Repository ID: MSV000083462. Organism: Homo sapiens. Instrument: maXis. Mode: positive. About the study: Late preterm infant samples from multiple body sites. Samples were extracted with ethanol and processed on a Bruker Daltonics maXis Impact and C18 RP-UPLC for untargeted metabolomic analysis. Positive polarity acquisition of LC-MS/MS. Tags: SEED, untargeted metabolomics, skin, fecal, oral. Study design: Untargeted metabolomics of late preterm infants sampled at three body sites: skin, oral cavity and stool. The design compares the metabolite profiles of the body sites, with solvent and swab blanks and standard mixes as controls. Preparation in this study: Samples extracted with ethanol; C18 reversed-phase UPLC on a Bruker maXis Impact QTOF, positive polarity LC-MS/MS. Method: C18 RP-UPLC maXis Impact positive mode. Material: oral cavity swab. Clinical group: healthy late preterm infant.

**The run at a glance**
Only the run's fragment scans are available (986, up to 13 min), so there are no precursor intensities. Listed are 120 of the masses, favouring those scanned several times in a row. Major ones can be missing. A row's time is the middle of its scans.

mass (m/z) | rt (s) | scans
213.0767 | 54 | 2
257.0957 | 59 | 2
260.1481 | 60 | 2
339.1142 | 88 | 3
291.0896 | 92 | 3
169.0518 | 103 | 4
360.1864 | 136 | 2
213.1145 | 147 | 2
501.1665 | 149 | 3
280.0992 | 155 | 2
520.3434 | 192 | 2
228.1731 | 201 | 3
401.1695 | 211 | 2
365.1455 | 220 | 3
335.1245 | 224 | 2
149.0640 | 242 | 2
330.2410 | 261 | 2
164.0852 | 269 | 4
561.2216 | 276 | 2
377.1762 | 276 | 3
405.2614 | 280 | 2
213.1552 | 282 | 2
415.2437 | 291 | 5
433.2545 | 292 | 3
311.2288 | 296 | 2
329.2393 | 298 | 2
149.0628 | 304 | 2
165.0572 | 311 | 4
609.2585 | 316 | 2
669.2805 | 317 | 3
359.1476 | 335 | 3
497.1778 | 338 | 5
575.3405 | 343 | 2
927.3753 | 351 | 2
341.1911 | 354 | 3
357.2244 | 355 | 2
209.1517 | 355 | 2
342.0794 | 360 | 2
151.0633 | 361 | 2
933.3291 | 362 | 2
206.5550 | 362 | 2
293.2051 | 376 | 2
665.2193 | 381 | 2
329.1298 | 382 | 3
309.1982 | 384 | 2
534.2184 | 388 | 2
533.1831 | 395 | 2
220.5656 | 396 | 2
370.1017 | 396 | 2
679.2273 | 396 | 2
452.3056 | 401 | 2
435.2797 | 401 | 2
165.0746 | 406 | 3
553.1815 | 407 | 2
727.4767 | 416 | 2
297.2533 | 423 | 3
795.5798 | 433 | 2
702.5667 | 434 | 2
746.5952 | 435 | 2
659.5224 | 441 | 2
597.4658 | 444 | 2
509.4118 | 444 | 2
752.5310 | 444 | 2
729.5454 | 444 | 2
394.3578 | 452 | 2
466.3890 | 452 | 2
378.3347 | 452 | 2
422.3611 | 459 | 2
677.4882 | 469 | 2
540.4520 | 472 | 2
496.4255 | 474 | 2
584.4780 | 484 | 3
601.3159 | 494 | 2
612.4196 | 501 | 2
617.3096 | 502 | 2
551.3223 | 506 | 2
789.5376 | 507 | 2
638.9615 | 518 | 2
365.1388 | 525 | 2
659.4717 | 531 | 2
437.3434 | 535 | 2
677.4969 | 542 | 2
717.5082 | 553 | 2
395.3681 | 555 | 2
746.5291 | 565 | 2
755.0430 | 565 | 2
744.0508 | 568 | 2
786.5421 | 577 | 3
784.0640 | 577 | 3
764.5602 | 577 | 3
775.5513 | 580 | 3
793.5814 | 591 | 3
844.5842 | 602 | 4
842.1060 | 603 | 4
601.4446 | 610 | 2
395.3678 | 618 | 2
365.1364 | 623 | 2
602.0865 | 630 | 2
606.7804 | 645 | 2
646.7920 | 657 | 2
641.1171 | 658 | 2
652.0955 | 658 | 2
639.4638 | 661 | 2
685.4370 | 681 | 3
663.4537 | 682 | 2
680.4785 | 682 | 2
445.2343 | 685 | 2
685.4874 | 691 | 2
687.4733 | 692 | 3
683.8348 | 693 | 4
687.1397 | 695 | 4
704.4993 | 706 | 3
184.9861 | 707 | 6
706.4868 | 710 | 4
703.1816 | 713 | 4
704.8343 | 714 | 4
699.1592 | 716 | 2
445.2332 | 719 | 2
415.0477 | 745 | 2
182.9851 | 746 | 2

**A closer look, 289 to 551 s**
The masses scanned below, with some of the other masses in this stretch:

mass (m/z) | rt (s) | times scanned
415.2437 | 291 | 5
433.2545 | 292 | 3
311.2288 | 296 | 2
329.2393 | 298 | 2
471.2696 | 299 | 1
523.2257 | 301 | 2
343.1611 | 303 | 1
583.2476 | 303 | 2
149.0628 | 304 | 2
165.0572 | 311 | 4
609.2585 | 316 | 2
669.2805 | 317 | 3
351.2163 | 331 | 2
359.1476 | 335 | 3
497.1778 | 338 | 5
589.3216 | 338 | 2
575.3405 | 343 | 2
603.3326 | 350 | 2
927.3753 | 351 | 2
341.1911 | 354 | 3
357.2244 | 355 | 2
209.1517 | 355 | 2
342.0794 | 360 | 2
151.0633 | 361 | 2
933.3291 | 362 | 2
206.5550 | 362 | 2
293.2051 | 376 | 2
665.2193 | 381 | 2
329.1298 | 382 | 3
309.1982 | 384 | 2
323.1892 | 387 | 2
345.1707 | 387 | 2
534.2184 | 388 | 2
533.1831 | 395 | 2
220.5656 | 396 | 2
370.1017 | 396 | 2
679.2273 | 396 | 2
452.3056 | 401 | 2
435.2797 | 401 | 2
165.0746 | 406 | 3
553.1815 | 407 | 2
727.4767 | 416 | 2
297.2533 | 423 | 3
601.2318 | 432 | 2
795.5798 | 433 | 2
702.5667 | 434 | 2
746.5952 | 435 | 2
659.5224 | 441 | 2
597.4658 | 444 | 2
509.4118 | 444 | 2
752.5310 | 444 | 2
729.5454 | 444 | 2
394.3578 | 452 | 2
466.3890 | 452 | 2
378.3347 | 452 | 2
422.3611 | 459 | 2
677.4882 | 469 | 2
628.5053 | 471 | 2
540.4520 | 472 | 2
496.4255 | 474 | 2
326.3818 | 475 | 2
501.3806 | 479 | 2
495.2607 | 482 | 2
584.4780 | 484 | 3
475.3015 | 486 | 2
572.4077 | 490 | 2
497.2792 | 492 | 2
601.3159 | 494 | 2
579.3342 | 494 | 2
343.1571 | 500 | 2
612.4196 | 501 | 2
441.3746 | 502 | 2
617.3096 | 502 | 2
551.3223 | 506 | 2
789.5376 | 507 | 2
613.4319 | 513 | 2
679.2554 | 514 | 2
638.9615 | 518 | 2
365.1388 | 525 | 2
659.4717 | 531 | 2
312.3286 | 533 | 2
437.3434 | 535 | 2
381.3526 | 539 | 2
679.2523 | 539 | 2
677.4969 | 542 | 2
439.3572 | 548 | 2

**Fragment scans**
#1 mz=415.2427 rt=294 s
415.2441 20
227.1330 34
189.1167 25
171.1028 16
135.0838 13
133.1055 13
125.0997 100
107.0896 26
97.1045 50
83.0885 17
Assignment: Best ion formula, uncertain: C23H36NaO5+. Another ion of the same compound would help confirm this. Some main peaks are unassigned, so the spectrum may be mixed.

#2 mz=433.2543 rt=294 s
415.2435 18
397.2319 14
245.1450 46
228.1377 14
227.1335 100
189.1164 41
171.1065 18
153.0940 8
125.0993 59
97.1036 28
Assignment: Mass differences fit H2O to 415.2435, 2 H2O to 397.2319.

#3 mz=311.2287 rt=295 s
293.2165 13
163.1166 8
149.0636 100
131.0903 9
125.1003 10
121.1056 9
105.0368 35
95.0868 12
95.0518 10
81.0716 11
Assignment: Mass differences fit H2O to 293.2165. Low-mass fragments fit 95.0868 C7H11+, 81.0716 C6H9+.

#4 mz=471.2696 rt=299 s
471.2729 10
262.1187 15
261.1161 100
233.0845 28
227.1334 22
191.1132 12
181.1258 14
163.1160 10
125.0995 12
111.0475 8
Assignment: Best ion formula, uncertain: C26H40NaO6+. The call may need more than this one scan. Some main peaks are unassigned, so the spectrum may be mixed.

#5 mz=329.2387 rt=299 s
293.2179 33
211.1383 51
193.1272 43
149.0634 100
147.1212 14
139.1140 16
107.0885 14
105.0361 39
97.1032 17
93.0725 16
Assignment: Mass differences fit 2 H2O to 293.2179. Low-mass fragments fit 97.1032 C7H13+.

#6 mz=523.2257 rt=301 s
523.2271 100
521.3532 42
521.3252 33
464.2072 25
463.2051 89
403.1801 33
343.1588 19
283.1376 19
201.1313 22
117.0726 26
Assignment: Mass differences fit C2H4O2 to 463.2051, C6H12O6 to 343.1588.

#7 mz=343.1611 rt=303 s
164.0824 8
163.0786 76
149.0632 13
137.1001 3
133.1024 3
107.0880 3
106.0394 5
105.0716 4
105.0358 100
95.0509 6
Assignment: Best ion formula, uncertain: C20H24ClN2O+. This scan alone may not settle the call. Confidence 0.67.
Annotated peaks: 95.0509: C6H7O+

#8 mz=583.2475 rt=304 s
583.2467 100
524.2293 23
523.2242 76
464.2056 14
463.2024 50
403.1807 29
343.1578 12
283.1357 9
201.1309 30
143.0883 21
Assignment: Mass differences fit C2H4O2 to 523.2242, C6H12O6 to 403.1807.

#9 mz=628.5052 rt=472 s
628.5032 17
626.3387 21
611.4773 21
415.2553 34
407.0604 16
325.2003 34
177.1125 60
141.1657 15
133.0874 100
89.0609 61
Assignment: Best ion formula, uncertain: C32H70NO10+. This scan alone may not settle the call. Confidence 0.72.
Annotated peaks: 89.0609: C4H9O2+ | 133.0874: C6H13O3+ | 141.1657: C10H21+ | 177.1125: C8H17O4+ | 325.2003: C18H29O5+ | 415.2553: C18H39O10+ | 611.4773: C32H67O10+ (NH3 lost) | 628.5032: C32H70NO10+ (precursor)
Structure candidates for C32H66O10 [M+NH4]+, most likely first: CCCCCCCCCCCCCCOCCOCCOCCOCCOCCOCCOCCOCCOCCO, p=0.30 | CCCCCCCCOCCOCCOCCOCCOCCOCCOCCOCCOCCOCCCCCC, p=0.04 | CCCCCCCOCCOCCOCCOCCOCCOCCOCCOCCOCCOCCCCCCC, p=0.03 | something else, p=0.63

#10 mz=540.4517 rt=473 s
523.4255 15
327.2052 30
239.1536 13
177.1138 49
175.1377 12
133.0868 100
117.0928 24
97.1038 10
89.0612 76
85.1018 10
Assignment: [M+NH4]+ of C28H58O8; a weak lead is CCCCCCCCCCCCCCOCCOCCOCCOCCOCCOCCOCCO or something close to it. This scan alone may not settle the call. Confidence 0.59.
Annotated peaks: 85.1018: C6H13+ | 117.0928: C6H13O2+ | 327.2052: C14H31O8+ | 523.4255: C28H59O8+ (NH3 lost)

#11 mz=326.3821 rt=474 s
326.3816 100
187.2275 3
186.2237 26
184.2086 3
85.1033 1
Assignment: [M]+ of C22H48N; a weak lead is Didecyl-dimethylammonium, CCCCCCCCCC[N+](C)(C)CCCCCCCCCC or something close to it. This scan alone may not settle the call. Confidence 0.63.
Annotated peaks: 186.2237: C12H28N+ (C10H20 lost) | 326.3816: C22H48N+ (precursor)

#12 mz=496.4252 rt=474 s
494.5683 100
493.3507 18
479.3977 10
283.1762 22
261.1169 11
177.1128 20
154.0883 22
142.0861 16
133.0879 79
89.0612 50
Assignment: Best ion formula, uncertain: C26H58NO7+. This scan alone may not settle the call. Confidence 0.90.
Annotated peaks: 154.0883: C8H12NO2+ | 283.1762: C12H27O7+ | 479.3977: C26H55O7+ (NH3 lost)

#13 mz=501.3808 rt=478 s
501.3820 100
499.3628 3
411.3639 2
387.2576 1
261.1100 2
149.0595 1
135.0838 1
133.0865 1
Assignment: Best ion formula, uncertain: C26H54NaO7+. Another ion of the same compound would help confirm this.

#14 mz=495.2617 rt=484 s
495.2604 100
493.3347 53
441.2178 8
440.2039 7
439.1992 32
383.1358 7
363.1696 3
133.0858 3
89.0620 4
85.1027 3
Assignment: Best ion formula, uncertain: C30H40O4P+. This scan alone may not settle the call.

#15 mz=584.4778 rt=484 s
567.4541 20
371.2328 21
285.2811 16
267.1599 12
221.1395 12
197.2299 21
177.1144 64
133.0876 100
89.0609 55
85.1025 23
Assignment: Best ion formula, uncertain: C30H66NO9+. This scan alone may not settle the call. Confidence 0.66.
Annotated peaks: 85.1025: C6H13+ | 89.0609: C4H9O2+ | 133.0876: C6H13O3+ | 221.1395: C10H21O5+ | 267.1599: C15H23O4+ | 285.2811: C18H37O2+ | 567.4541: C30H63O9+ (NH3 lost)

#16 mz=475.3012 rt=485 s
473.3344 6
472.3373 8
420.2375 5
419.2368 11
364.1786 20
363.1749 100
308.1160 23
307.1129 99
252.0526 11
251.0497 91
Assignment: Likely formula C28H43O4P ([M+H]+, ion C28H44O4P+). Confidence 0.89. Class: Organic phosphoric acids and derivatives.
Annotated peaks: 307.1129: C16H20O4P+ (C12H24 lost) | 363.1749: C20H28O4P+ (C8H16 lost) | 419.2368: C24H36O4P+ (C4H8 lost)

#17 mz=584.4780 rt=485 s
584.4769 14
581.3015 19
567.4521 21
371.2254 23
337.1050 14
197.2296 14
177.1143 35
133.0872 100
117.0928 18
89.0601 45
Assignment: [M+NH4]+ of C30H62O9; a weak lead is CCCCCCCCCCCCCCOCCOCCOCCOCCOCCOCCOCCOCCO or something close to it. This scan alone may not settle the call. Confidence 0.53.
Annotated peaks: 89.0601: C4H9O2+ | 117.0928: C6H13O2+ | 133.0872: C6H13O3+ | 177.1143: C8H17O4+ | 371.2254: C16H35O9+ | 567.4521: C30H63O9+ (NH3 lost) | 584.4769: C30H66NO9+ (precursor)

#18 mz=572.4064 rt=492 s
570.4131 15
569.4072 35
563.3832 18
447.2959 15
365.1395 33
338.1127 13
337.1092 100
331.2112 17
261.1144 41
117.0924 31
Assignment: No annotation.

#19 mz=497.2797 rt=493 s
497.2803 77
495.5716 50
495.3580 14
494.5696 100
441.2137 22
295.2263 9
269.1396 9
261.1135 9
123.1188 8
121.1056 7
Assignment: Best ion formula, uncertain: C24H41N4O5S+. This scan alone may not settle the call. Some main peaks are unassigned, so the spectrum may be mixed.

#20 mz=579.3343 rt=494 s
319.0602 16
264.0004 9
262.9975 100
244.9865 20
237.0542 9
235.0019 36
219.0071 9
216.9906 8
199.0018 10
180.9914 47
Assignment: Best ion formula, uncertain: C28H52O10P+. This scan alone may not settle the call.

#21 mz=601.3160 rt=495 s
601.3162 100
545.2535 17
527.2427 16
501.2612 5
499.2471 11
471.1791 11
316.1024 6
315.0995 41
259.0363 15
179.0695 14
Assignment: Likely formula C28H51O10P ([M+Na]+, ion C28H51NaO10P+). This scan alone may not settle the call. Confidence 0.78.
Annotated peaks: 471.1791: C20H33NaO9P+ (C8H18O lost) | 527.2427: C24H41NaO9P+ (C4H10O lost) | 545.2535: C24H43NaO10P+ (C4H8 lost) | 601.3162: C28H51NaO10P+ (precursor)

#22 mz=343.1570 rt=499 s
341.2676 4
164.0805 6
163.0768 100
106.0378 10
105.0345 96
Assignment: [M+H]+ of C20H22O5; best candidate, uncertain: Di(propylene glycol) dibenzoate, CC(COCC(C)OC(=O)c1ccccc1)OC(=O)c1ccccc1. Confidence 0.61. Class: Benzene and substituted derivatives.
Annotated peaks: 105.0345: C7H5O+ | 163.0768: C10H11O2+ (C10H12O3 lost)
Structure candidates for C20H22O5 [M+H]+, most likely first: Di(propylene glycol) dibenzoate, CC(COCC(C)OC(=O)c1ccccc1)OC(=O)c1ccccc1, p=0.61 | 2-(2-benzoyloxypropoxy)propyl benzoate, CC(COC(=O)c1ccccc1)OCC(C)OC(=O)c1ccccc1, p=0.11 | 3-(3-benzoyloxypropoxy)propyl benzoate, O=C(OCCCOCCCOC(=O)c1ccccc1)c1ccccc1, p=0.10 | 2-(1-benzoyloxypropan-2-yloxy)propyl benzoate, CC(COC(=O)c1ccccc1)OC(C)COC(=O)c1ccccc1, p=0.09 | something else, p=0.09

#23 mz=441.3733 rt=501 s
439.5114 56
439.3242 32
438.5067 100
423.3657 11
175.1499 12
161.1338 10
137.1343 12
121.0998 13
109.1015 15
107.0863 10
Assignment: Composition C30H49O2+; not identified further. This scan alone may not settle the call. Some main peaks are unassigned, so the spectrum may be mixed.

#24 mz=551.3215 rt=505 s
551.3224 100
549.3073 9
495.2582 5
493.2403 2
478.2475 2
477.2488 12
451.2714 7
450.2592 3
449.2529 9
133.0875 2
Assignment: Best ion formula, uncertain: C33H44FN2O4+. This scan alone may not settle the call. Confidence 0.72.
Annotated peaks: 449.2529: C29H34FO3+ (C4H10N2O lost) | 477.2488: C30H34FO4+ (C3H10N2 lost) | 551.3224: C33H44FN2O4+ (precursor)
Structure candidates for C33H43FN2O4 [M+H]+, most likely first: Cc1nc2c(cc(C3CCC(C)(C)CC3)n2C)c(-c2cc(F)c3c(c2C)CCCO3)c1C(OC(C)(C)C)C(=O)O, p=0.27 | something else, p=0.73

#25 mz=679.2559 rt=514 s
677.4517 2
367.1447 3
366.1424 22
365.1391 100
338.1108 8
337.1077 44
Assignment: Tentative formulas, best first: C40H39O10+ 0.19.

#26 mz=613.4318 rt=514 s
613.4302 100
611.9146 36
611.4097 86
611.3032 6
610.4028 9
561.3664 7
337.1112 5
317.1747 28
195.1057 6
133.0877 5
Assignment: Best ion formula, uncertain: C32H62NaO9+. Another ion of the same compound would help confirm this.

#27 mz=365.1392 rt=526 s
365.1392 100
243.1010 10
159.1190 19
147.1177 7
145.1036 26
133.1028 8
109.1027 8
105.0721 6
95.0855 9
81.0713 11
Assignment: Best ion formula, uncertain: C22H21O5+. Confidence 0.68.
Annotated peaks: 81.0713: C6H9+ | 95.0855: C7H11+ | 109.1027: C8H13+ | 133.1028: C10H13+ | 147.1177: C11H15+ | 159.1190: C12H15+ | 243.1010: C15H15O3+ (C7H6O2 lost) | 365.1392: C22H21O5+ (precursor)

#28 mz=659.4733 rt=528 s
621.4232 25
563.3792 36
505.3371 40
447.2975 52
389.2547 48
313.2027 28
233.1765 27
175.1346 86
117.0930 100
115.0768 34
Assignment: Low-mass fragments fit 117.0930 C6H13O2+.

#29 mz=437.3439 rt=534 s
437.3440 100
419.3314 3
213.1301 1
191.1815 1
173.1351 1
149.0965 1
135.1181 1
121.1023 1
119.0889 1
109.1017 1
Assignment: Composition C30H45O2+; not identified further. Confidence 0.98. Class: Prenol lipids. This scan alone may not settle the call.
Annotated peaks: 109.1017: C8H13+ | 121.1023: C9H13+ | 135.1181: C10H15+ | 149.0965: C10H13O+ | 191.1815: C14H23+ | 213.1301: C15H17O+ | 419.3314: C30H43O+ (H2O lost) | 437.3440: C30H45O2+ (precursor)
Structure candidates for C30H44O2 [M+H]+, most likely first: CC1CCC2(C)CCC3(C)C(=CC(=O)C4C5(C)C=CC(=O)C(C)(C)C5CCC43C)C2C1C (in silico), p=0.05 | CC1(C)CCC2(C)CCC3(C)C(=CC(=O)C4C5(C)C=CC(=O)C(C)(C)C5CCC43C)C2C1 (in silico), p=0.05 | something else, p=0.90

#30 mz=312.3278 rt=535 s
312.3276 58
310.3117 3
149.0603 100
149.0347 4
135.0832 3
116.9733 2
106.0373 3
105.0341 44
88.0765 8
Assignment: Composition C20H42NO+; not identified further. This scan alone may not settle the call.

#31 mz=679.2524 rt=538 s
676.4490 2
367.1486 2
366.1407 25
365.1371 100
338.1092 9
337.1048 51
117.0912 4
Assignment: Tentative formulas, best first: C40H39O10+ 0.13.

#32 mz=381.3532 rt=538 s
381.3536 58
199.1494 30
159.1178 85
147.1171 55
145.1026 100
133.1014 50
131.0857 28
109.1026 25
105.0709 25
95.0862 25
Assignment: Likely formula C28H48O2 ([M+H-2H2O]+, ion C28H45+). Confidence 0.72.
Annotated peaks: 95.0862: C7H11+ | 105.0709: C8H9+ | 109.1026: C8H13+ | 131.0857: C10H11+ | 133.1014: C10H13+ | 145.1026: C11H13+ | 147.1171: C11H15+ | 159.1178: C12H15+ | 199.1494: C15H19+ (C13H26 lost) | 381.3536: C28H45+ (precursor)

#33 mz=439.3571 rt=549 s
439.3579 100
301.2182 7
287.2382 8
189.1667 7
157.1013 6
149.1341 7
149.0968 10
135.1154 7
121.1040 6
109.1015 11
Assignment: Best ion formula, uncertain: C30H47O2+. Confidence 0.82. Class: Prenol lipids.
Annotated peaks: 109.1015: C8H13+ | 135.1154: C10H15+ | 149.0968: C10H13O+ | 149.1341: C11H17+ | 157.1013: C12H13+ | 287.2382: C20H31O+ (C10H16O lost) | 301.2182: C20H29O2+ (C10H18 lost) | 439.3579: C30H47O2+ (precursor)
Structure candidates for C30H46O2 [M+H]+, most likely first: CC(C)C1=CC(=O)C2(C)C1CCC1(C)C2CCC2C3C4OCC3(CCC4(C)C)CCC21C, p=0.07 | CC1(C)C=CC(=O)C2(C)C1CCC1(C)C2CCC2C3C4OCC3(CCC4(C)C)CCC21C, p=0.04 | something else, p=0.89

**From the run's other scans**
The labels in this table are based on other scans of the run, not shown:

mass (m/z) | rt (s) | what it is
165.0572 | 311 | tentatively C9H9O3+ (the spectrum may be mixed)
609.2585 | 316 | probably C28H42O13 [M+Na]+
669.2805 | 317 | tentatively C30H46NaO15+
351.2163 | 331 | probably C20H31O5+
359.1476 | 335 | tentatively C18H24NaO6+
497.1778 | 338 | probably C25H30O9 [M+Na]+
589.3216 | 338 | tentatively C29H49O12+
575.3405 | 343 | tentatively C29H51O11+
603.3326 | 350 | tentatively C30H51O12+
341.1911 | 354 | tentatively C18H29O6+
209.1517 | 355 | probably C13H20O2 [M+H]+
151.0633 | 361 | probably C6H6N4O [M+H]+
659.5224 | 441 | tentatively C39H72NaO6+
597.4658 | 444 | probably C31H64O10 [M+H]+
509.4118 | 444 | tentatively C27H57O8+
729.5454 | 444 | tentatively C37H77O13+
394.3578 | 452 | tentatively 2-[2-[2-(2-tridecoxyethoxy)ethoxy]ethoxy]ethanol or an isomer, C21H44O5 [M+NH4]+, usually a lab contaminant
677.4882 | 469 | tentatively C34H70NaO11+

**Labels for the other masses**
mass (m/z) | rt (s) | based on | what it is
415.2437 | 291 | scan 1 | tentatively C23H36NaO5+ (the spectrum may be mixed)
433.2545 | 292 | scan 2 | unassigned
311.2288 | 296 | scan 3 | unassigned
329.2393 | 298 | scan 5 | unassigned
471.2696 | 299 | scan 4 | tentatively C26H40NaO6+ (the spectrum may be mixed)
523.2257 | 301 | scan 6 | unassigned
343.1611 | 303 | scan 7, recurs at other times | tentatively C20H24ClN2O+ (perhaps background, or a peak's tail)
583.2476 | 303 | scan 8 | unassigned
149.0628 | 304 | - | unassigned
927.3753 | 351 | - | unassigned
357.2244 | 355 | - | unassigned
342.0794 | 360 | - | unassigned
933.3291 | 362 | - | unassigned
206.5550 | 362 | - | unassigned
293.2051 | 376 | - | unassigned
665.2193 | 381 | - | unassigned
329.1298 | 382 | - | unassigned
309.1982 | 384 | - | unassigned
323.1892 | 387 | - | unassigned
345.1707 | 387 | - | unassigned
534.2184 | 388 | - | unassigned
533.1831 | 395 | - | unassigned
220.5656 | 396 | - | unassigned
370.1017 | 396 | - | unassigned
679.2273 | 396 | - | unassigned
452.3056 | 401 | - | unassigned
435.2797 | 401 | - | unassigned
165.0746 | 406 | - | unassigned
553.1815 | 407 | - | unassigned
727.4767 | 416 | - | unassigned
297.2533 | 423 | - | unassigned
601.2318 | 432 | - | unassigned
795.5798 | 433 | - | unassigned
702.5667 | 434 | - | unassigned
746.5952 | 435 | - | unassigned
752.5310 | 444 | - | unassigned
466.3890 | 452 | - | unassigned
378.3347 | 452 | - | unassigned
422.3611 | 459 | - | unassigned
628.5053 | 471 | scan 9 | tentatively C32H70NO10+, in a PEG-type series, so probably a contaminant
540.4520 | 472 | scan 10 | tentatively CCCCCCCCCCCCCCOCCOCCOCCOCCOCCOCCOCCO or an isomer, C28H58O8 [M+NH4]+, usually a lab contaminant
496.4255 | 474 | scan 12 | tentatively C26H58NO7+, in a PEG-type series, so probably a contaminant
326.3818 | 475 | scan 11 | tentatively Didecyl-dimethylammonium or an isomer, C22H48N [M]+, usually a lab contaminant
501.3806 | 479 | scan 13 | tentatively C26H54NaO7+
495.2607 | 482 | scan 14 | tentatively C30H40O4P+
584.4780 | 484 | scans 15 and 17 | tentatively CCCCCCCCCCCCCCOCCOCCOCCOCCOCCOCCOCCOCCO or an isomer, C30H62O9 [M+NH4]+, usually a lab contaminant
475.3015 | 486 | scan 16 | probably C28H43O4P [M+H]+
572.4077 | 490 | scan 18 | unassigned
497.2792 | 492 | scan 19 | tentatively C24H41N4O5S+ (the spectrum may be mixed)
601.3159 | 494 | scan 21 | probably C28H51O10P [M+Na]+
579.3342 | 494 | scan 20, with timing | probably [M+H]+ of the molecule that gives 601.3159 (C28H51O10P)
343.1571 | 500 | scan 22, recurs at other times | tentatively Di(propylene glycol) dibenzoate, C20H22O5 [M+H]+, usually a lab contaminant (perhaps background, or a peak's tail)
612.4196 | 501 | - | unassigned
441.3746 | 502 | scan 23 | probably C30H49O2+ (the spectrum may be mixed)
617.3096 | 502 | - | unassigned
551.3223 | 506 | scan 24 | tentatively C33H44FN2O4+
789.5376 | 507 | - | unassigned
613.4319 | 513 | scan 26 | tentatively C32H62NaO9+
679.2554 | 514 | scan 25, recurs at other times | unassigned (perhaps background, or a peak's tail)
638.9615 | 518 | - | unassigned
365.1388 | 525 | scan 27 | tentatively C22H21O5+
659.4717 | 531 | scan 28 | unassigned
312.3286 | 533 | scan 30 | probably C20H42NO+
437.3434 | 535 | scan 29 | probably C30H45O2+
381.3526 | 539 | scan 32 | probably C28H48O2 [M+H-2H2O]+
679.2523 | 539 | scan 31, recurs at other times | unassigned (perhaps background, or a peak's tail)
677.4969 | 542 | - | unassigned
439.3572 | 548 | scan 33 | tentatively C30H47O2+

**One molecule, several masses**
- At 494 s, 2 masses probably come from one molecule, C28H51O10P: 601.3159 [M+Na]+ and 579.3342 [M+H]+.